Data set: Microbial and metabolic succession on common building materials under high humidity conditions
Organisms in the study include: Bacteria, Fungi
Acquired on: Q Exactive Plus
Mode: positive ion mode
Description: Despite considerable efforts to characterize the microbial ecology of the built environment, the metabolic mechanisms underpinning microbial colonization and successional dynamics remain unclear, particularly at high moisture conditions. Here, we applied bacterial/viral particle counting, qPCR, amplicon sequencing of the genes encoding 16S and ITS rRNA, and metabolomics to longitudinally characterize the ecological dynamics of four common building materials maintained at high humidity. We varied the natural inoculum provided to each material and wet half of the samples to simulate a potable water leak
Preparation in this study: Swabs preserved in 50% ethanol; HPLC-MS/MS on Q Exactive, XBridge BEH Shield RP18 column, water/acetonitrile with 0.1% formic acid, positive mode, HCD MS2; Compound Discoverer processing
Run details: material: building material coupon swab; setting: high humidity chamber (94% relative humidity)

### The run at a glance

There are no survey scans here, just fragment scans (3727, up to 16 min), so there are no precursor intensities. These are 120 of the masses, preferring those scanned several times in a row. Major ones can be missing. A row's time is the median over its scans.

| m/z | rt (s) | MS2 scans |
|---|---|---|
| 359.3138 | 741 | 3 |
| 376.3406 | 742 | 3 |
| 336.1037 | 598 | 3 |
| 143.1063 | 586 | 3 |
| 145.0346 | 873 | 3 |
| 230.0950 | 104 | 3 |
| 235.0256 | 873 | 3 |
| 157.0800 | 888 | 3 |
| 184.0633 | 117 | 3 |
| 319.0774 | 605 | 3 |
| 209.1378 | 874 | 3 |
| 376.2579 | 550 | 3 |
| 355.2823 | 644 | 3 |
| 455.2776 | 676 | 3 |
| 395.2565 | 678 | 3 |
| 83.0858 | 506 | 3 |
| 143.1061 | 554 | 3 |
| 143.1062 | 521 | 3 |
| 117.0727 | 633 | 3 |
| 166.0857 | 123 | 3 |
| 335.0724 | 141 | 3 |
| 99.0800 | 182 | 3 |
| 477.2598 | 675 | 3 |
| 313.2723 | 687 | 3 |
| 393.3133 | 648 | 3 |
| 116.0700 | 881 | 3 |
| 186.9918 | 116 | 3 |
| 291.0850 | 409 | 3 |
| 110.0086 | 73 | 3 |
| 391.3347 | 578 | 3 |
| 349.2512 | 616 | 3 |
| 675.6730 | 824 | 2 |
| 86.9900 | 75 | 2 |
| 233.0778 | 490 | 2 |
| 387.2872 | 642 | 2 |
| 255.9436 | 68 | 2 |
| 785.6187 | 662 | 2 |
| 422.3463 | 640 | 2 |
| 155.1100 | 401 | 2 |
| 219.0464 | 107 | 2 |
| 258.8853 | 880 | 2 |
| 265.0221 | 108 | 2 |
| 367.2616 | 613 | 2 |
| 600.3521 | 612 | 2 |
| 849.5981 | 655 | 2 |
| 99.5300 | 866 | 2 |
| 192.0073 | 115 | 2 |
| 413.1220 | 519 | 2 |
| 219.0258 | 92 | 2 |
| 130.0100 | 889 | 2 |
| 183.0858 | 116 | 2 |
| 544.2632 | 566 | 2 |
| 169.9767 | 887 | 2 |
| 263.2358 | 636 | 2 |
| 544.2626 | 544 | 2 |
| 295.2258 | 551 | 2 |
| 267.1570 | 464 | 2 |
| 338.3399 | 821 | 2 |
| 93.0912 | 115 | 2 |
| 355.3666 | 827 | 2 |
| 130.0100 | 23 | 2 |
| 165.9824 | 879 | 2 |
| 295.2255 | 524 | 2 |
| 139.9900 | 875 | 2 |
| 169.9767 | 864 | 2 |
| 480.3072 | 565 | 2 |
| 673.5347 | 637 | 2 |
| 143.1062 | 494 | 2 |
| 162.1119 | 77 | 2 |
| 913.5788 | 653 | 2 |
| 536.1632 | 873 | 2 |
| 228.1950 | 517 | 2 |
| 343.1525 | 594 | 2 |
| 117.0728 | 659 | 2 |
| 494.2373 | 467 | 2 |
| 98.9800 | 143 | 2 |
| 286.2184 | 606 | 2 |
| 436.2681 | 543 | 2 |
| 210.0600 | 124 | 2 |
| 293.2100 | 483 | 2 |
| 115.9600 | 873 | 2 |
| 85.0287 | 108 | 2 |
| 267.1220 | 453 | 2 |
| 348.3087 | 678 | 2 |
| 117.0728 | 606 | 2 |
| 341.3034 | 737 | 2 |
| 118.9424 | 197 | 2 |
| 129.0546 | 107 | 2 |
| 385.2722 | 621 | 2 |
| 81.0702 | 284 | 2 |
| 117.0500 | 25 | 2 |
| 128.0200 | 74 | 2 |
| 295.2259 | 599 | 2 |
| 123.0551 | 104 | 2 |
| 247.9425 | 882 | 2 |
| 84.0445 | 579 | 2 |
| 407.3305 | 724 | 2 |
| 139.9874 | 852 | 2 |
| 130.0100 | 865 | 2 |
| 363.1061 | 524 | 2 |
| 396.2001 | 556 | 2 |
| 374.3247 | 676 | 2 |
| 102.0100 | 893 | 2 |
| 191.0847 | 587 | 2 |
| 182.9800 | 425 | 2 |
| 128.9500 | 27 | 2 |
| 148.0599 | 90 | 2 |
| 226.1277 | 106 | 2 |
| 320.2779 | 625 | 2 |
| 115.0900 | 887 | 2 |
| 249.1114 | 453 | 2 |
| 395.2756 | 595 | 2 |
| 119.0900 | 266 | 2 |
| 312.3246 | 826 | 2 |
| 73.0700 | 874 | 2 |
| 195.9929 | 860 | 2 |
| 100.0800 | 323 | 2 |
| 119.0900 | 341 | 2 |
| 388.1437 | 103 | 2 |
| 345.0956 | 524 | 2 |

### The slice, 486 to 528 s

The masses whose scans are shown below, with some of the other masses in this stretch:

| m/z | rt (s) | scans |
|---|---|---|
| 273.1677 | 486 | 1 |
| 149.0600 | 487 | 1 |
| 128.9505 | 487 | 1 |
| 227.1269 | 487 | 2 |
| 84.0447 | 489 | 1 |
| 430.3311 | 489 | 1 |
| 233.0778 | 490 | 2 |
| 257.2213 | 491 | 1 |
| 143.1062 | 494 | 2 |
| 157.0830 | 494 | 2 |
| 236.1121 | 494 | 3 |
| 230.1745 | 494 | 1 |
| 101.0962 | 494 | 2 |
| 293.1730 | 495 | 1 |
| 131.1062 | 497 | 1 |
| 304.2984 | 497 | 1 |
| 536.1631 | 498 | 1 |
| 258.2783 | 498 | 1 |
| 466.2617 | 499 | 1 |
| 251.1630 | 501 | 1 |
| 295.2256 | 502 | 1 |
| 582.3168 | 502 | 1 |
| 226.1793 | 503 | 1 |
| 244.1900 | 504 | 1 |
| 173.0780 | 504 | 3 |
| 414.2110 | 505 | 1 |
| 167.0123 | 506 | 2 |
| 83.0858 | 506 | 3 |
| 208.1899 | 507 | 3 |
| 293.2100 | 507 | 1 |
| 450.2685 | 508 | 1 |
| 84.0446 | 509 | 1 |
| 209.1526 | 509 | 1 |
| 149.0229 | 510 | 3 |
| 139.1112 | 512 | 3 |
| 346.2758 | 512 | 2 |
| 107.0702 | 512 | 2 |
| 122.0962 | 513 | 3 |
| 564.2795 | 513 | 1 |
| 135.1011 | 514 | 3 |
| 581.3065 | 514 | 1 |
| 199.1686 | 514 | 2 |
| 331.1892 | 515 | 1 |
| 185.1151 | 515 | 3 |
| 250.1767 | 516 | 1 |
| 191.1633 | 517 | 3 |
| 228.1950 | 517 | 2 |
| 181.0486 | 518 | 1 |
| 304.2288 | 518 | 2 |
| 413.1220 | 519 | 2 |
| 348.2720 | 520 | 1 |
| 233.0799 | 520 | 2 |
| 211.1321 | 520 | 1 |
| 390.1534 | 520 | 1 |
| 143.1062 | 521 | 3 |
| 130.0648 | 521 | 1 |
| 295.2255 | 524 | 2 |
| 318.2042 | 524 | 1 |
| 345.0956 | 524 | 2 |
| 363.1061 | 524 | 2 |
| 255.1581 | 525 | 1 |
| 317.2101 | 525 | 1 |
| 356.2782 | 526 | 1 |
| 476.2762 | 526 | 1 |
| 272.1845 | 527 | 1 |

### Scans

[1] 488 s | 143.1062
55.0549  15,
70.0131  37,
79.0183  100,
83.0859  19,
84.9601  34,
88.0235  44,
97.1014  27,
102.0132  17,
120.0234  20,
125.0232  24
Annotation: Likely formula C8H14O2 ([M+H]+, ion C8H15O2+). Much of the strong signal is not assigned to this ion.

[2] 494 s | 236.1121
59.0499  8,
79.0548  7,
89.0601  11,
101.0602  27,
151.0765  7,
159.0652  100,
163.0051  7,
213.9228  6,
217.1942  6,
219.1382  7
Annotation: [M+NH4]+ of C9H14O6, probably triacetin, CC(=O)OCC(COC(C)=O)OC(C)=O. Confidence 0.71. Class: Carboxylic acids and derivatives.
Possible structures for C9H14O6 [M+NH4]+ (probability):
triacetin, CC(=O)OCC(COC(C)=O)OC(C)=O: 0.71
1,1-diacetyloxypropan-2-yl acetate, CC(=O)OC(C)C(OC(C)=O)OC(C)=O: 0.06
other: 0.23
Fragment ions:
59.0499 = C3H7O+
79.0548 = C6H7+
89.0601 = C4H9O2+
101.0602 = C5H9O2+
159.0652 = C7H11O4+ loss of C2H7NO2

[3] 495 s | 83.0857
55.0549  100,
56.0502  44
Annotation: Likely formula C6H12O ([M+H-H2O]+, ion C6H11+). This scan alone may not settle the call. Confidence 0.84.
Possible structures for C6H12O [M+H-H2O]+ (probability):
2-HEXEN-1-OL, CCCC=CCO: 0.19
Cyclohexanol, OC1CCCCC1: 0.06
1-hexen-3-ol, C=CC(O)CCC: 0.05
other: 0.70
Fragment ions:
55.0549 = C4H7+ loss of C2H4

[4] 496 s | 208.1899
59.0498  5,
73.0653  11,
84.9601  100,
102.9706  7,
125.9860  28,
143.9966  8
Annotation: Best ion formula, uncertain: C10H26NO3+. This scan alone may not settle the call. Much of the strong signal is not assigned to this ion.

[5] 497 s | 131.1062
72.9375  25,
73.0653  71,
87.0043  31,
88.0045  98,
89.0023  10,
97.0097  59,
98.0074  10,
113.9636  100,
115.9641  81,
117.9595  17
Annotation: Likely formula C7H14O2 ([M+H]+, ion C7H15O2+). Much of the strong signal is not assigned to this ion.

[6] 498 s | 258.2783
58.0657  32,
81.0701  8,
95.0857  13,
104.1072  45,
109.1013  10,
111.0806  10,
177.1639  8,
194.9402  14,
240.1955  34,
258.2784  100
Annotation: Best ion formula, uncertain: C16H36NO+.

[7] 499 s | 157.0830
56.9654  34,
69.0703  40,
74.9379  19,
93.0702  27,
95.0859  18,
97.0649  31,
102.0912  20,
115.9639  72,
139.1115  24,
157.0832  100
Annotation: Best ion formula, uncertain: C6H14NaO3+. This ion alone may not settle the call. Much of the strong signal is not assigned to this ion.

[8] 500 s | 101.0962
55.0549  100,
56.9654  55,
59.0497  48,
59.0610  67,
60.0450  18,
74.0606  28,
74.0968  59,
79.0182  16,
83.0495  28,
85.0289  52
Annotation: Best ion formula, uncertain: C6H13O+. This scan alone may not settle the call. Much of the strong signal is not assigned to this ion.

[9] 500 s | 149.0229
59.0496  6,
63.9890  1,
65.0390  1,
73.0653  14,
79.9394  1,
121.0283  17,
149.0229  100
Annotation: The ion is C8H5O3+.

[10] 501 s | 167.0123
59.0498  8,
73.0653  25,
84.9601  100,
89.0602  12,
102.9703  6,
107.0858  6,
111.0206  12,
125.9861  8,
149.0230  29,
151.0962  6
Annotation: Low-mass fragments fit 59.0498 C3H7O+.

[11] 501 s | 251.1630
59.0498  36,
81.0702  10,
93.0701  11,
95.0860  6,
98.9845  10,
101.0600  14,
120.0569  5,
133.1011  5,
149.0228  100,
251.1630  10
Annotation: Likely formula C15H22O3 ([M+H]+, ion C15H23O3+). Much of the strong signal is not assigned to this ion.

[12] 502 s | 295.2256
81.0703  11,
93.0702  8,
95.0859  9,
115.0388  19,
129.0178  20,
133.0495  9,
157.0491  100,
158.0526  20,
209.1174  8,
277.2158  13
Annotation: The ion is C18H31O3+. Much of the strong signal is not assigned to this ion.

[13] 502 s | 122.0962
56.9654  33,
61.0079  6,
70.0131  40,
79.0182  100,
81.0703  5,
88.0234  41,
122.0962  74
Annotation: The ion is C8H12N+. This scan alone may not settle the call. Much of the strong signal is not assigned to this ion.

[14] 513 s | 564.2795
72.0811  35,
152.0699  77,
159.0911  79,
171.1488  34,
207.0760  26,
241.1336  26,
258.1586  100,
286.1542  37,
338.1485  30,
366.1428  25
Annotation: The ion is C30H38N5O6+. This ion alone may not settle the call. Confidence 0.93.
Fragment ions:
72.0811 = C4H10N+
152.0699 = C8H10NO2+
159.0911 = C10H11N2+
171.1488 = C9H19N2O+
207.0760 = C10H11N2O3+
241.1336 = C15H17N2O+
258.1586 = C15H20N3O+
286.1542 = C16H20N3O2+
338.1485 = C19H20N3O3+
366.1428 = C20H20N3O4+

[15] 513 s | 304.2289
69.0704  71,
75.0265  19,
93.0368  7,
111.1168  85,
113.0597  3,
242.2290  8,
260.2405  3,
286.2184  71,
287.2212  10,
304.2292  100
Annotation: Losses from the precursor: H2O to 286.2184. Formula candidates: C16H34NO2S+ 0.57. The first would be C16H33NO2S as [M+H]+. Assuming C16H34NO2S+: assigned product ions: 286.2184 C16H32NOS+, 111.1168 C8H15+, 93.0368 C3H9OS+, 75.0265 C3H7S+, 69.0704 C5H9+.

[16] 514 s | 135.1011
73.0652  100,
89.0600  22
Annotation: [M+H]+ of C6H14O3, probably 2-(2-Ethoxyethoxy)ethanol, CCOCCOCCO. Confidence 0.80. Class: Organooxygen compounds.
Possible structures for C6H14O3 [M+H]+ (probability):
2-(2-Ethoxyethoxy)ethanol, CCOCCOCCO: 0.80
other: 0.20
Fragment ions:
73.0652 = C4H9O+ (piece *CCOCC)
89.0600 = C4H9O2+ loss of C2H6O

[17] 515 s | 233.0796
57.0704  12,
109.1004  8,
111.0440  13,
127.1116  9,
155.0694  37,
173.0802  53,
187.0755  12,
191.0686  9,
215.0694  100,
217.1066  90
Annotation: Likely formula C13H12O4 ([M+H]+, ion C13H13O4+).

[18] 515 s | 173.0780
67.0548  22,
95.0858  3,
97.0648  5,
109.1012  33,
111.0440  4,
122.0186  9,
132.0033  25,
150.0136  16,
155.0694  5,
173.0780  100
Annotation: Best ion formula, uncertain: C6H14NaO4+. This scan alone may not settle the call.

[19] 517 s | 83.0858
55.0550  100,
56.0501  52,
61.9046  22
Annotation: Likely formula C6H12O ([M+H-H2O]+, ion C6H11+). This scan alone may not settle the call. Confidence 0.84.
Possible structures for C6H12O [M+H-H2O]+ (probability):
2-HEXEN-1-OL, CCCC=CCO: 0.19
Cyclohexanol, OC1CCCCC1: 0.06
1-hexen-3-ol, C=CC(O)CCC: 0.05
other: 0.70
Fragment ions:
55.0550 = C4H7+ loss of C2H4

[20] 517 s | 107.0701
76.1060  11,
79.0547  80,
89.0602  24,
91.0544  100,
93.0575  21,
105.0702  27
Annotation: The ion is C4H11O3+. Much of the strong signal is not assigned to this ion.

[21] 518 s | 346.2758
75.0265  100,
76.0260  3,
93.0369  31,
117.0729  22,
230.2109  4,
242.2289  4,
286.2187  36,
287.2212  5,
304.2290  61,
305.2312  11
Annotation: Losses from the precursor: C3H6 to 304.2290. Formula candidates: C19H40NO2S+ 0.20.

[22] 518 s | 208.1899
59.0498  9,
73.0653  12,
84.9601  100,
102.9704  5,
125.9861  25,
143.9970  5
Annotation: Best ion formula, uncertain: C10H26NO3+. This scan alone may not settle the call. Much of the strong signal is not assigned to this ion.

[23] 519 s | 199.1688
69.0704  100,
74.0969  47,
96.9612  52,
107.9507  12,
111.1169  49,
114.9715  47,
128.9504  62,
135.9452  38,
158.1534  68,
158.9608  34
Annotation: Likely formula C12H22O2 ([M+H]+, ion C12H23O2+). Much of the strong signal is not assigned to this ion.

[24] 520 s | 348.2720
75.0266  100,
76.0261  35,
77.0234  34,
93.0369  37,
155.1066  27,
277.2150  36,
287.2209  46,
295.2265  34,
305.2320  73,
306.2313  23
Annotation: Low-mass fragments fit 77.0234 C2H5O3+.

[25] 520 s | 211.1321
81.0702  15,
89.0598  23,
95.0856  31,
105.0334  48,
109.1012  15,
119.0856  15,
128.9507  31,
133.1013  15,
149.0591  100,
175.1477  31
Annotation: Likely formula C12H18O3 ([M+H]+, ion C12H19O3+). Confidence 0.93.
Fragment ions:
81.0702 = C6H9+
95.0856 = C7H11+
105.0334 = C7H5O+
109.1012 = C8H13+
119.0856 = C9H11+ loss of C3H8O3
133.1013 = C10H13+ loss of C2H6O3
149.0591 = C9H9O2+

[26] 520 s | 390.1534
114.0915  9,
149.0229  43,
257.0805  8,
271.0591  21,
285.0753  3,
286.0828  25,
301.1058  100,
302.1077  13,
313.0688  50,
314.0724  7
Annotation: The ion is C20H24NO7+. Confidence 0.97.
Fragment ions:
149.0229 = C8H5O3+
257.0805 = C15H13O4+
271.0591 = C15H11O5+
286.0828 = C16H14O5+•
301.1058 = C17H17O5+ loss of C3H7NO2
313.0688 = C17H13O6+

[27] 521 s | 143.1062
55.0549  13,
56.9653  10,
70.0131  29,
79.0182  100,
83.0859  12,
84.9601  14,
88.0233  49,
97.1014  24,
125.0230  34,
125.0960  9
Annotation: Likely formula C8H14O2 ([M+H]+, ion C8H15O2+). Much of the strong signal is not assigned to this ion.

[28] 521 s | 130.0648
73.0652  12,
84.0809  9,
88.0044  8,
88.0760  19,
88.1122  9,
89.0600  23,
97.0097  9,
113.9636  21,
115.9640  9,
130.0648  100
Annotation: Best ion formula, uncertain: C9H8N+. The call may need more than this one scan.

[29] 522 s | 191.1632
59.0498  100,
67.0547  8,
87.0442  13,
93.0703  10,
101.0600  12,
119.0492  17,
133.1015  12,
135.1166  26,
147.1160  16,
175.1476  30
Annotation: Best ion formula, uncertain: C10H23O3+. Confidence 0.58.
Possible structures for C10H22O3 [M+H]+ (probability):
CCOCCCC(OCC)OCC (in silico): 0.06
1-(1-butoxypropan-2-yloxy)propan-2-ol, CCCCOCC(C)OCC(C)O: 0.05
other: 0.89
Fragment ions:
59.0498 = C3H7O+
67.0547 = C5H7+
87.0442 = C4H7O2+
93.0703 = C7H9+
101.0600 = C5H9O2+

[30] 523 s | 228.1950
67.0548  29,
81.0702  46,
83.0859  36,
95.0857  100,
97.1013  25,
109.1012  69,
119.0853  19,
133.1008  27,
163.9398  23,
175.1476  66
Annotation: The ion is C13H26NO2+. Confidence 1.00.
Fragment ions:
67.0548 = C5H7+
81.0702 = C6H9+
83.0859 = C6H11+
95.0857 = C7H11+
97.1013 = C7H13+
109.1012 = C8H13+
119.0853 = C9H11+
133.1008 = C10H13+
175.1476 = C13H19+ loss of 2 H2O + NH3

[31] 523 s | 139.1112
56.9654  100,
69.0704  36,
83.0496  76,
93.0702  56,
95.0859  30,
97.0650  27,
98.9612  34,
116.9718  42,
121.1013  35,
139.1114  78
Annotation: The ion is C9H15O+. Confidence 1.00.
Fragment ions:
69.0704 = C5H9+ loss of C4H6O
83.0496 = C5H7O+ loss of C4H8
93.0702 = C7H9+ loss of C2H6O
95.0859 = C7H11+ loss of C2H4O
97.0650 = C6H9O+ loss of C3H6
121.1013 = C9H13+ loss of H2O
139.1114 = precursor

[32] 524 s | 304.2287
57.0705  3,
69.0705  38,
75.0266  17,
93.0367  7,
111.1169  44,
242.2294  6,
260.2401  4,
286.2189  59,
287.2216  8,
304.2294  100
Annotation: Losses from the precursor: H2O to 286.2189. Low-mass fragments fit 111.1169 C8H15+, 69.0705 C5H9+. Formula candidates: C16H34NO2S+ 0.49.

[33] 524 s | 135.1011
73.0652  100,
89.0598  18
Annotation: [M+H]+ of C6H14O3, probably 2-(2-Ethoxyethoxy)ethanol, CCOCCOCCO. Confidence 0.80. Class: Organooxygen compounds.
Possible structures for C6H14O3 [M+H]+ (probability):
2-(2-Ethoxyethoxy)ethanol, CCOCCOCCO: 0.80
other: 0.20
Fragment ions:
73.0652 = C4H9O+ (piece *CCOCC)
89.0598 = C4H9O2+ loss of C2H6O

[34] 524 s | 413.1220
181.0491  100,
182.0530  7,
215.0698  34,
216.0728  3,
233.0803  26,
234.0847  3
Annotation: Likely formula C22H20O8 ([M+H]+, ion C22H21O8+). Confidence 0.99.
Fragment ions:
181.0491 = C9H9O4+
215.0698 = C13H11O3+
233.0803 = C13H13O4+

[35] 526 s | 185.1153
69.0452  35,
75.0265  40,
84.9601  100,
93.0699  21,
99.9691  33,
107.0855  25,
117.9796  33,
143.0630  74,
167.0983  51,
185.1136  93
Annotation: Low-mass fragments fit 107.0855 C8H11+.

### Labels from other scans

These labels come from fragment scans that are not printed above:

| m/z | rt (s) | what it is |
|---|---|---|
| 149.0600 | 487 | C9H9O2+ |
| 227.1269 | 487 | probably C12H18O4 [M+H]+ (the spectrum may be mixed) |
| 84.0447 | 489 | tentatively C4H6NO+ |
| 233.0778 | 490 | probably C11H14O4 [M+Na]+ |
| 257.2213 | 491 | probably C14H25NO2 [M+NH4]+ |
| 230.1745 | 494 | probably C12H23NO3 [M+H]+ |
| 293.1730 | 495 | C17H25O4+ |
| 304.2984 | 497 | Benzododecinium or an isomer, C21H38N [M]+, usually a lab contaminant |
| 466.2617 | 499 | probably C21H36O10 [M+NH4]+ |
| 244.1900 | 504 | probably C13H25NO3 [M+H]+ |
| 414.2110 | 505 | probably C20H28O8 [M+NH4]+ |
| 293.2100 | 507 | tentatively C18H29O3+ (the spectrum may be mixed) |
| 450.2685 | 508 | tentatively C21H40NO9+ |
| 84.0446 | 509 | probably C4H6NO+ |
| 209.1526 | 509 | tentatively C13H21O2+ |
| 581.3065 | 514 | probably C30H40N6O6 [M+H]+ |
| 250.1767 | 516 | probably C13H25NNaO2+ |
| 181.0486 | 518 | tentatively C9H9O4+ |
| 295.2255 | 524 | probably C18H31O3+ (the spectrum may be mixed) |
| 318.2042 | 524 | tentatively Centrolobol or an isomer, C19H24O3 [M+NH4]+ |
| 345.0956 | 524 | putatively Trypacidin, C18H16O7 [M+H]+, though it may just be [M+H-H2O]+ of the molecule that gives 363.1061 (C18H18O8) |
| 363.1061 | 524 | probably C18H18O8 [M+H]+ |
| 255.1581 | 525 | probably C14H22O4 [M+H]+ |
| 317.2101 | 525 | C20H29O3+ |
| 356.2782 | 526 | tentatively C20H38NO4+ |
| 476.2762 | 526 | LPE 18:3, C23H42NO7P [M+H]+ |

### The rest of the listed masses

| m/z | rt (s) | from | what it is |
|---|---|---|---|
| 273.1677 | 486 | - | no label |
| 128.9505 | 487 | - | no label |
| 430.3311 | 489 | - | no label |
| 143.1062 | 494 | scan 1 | probably C8H14O2 [M+H]+ (the spectrum may be mixed) |
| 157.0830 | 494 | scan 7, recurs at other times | tentatively C6H14NaO3+ (the spectrum may be mixed) (perhaps background, or a peak's tail) |
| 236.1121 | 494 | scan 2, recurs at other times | likely triacetin, C9H14O6 [M+NH4]+ (perhaps background, or a peak's tail) |
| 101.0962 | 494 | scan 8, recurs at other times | tentatively C6H13O+ (the spectrum may be mixed) (perhaps background, or a peak's tail) |
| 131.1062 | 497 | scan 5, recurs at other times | probably C7H14O2 [M+H]+ (the spectrum may be mixed) (perhaps background, or a peak's tail) |
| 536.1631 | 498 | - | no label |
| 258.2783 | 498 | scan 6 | tentatively C16H36NO+ |
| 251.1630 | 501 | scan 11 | probably C15H22O3 [M+H]+ (the spectrum may be mixed) |
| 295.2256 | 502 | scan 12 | probably C18H31O3+ (the spectrum may be mixed) |
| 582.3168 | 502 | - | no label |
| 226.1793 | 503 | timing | probably [M+H-H2O]+ of the molecule that gives 244.1900 (C13H25NO3) |
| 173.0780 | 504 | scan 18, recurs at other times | tentatively C6H14NaO4+ (perhaps background, or a peak's tail) |
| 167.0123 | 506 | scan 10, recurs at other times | no label (perhaps background, or a peak's tail) |
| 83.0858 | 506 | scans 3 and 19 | probably C6H12O [M+H-H2O]+ |
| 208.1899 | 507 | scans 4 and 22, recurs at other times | tentatively C10H26NO3+ (the spectrum may be mixed) (perhaps background, or a peak's tail) |
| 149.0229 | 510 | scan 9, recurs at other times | probably C8H5O3+ (perhaps background, or a peak's tail) |
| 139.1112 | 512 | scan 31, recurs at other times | C9H15O+ (perhaps background, or a peak's tail) |
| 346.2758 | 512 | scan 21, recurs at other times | no label (perhaps background, or a peak's tail) |
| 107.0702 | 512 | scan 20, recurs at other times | probably C4H11O3+ (the spectrum may be mixed) (perhaps background, or a peak's tail) |
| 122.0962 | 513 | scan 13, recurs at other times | probably C8H12N+ (the spectrum may be mixed) (perhaps background, or a peak's tail) |
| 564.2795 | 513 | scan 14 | probably C30H38N5O6+ |
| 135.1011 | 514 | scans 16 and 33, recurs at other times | likely 2-(2-Ethoxyethoxy)ethanol, C6H14O3 [M+H]+, usually a lab contaminant (perhaps background, or a peak's tail) |
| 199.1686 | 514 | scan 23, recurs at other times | probably C12H22O2 [M+H]+ (the spectrum may be mixed) (perhaps background, or a peak's tail) |
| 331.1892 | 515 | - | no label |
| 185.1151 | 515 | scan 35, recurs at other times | no label (perhaps background, or a peak's tail) |
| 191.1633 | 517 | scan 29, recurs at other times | tentatively C10H23O3+ (perhaps background, or a peak's tail) |
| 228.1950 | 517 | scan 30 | C13H26NO2+ |
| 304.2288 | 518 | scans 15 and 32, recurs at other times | no label (perhaps background, or a peak's tail) |
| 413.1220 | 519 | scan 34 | probably C22H20O8 [M+H]+ |
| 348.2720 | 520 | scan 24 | no label |
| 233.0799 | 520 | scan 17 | probably C13H12O4 [M+H]+ |
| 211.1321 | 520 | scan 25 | probably C12H18O3 [M+H]+ |
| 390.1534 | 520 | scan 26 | C20H24NO7+ |
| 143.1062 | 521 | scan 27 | probably C8H14O2 [M+H]+ (the spectrum may be mixed) |
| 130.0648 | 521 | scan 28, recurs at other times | tentatively C9H8N+ (perhaps background, or a peak's tail) |
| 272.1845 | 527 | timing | probably [M+NH4]+ of the molecule that gives 255.1581 (C14H22O4) |

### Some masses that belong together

- At 504 s, 2 masses probably come from one molecule, C13H25NO3: 244.1900 [M+H]+ and 226.1793 [M+H-H2O]+.
- At 525 s, 2 masses probably come from one molecule, C14H22O4: 255.1581 [M+H]+ and 272.1845 [M+NH4]+.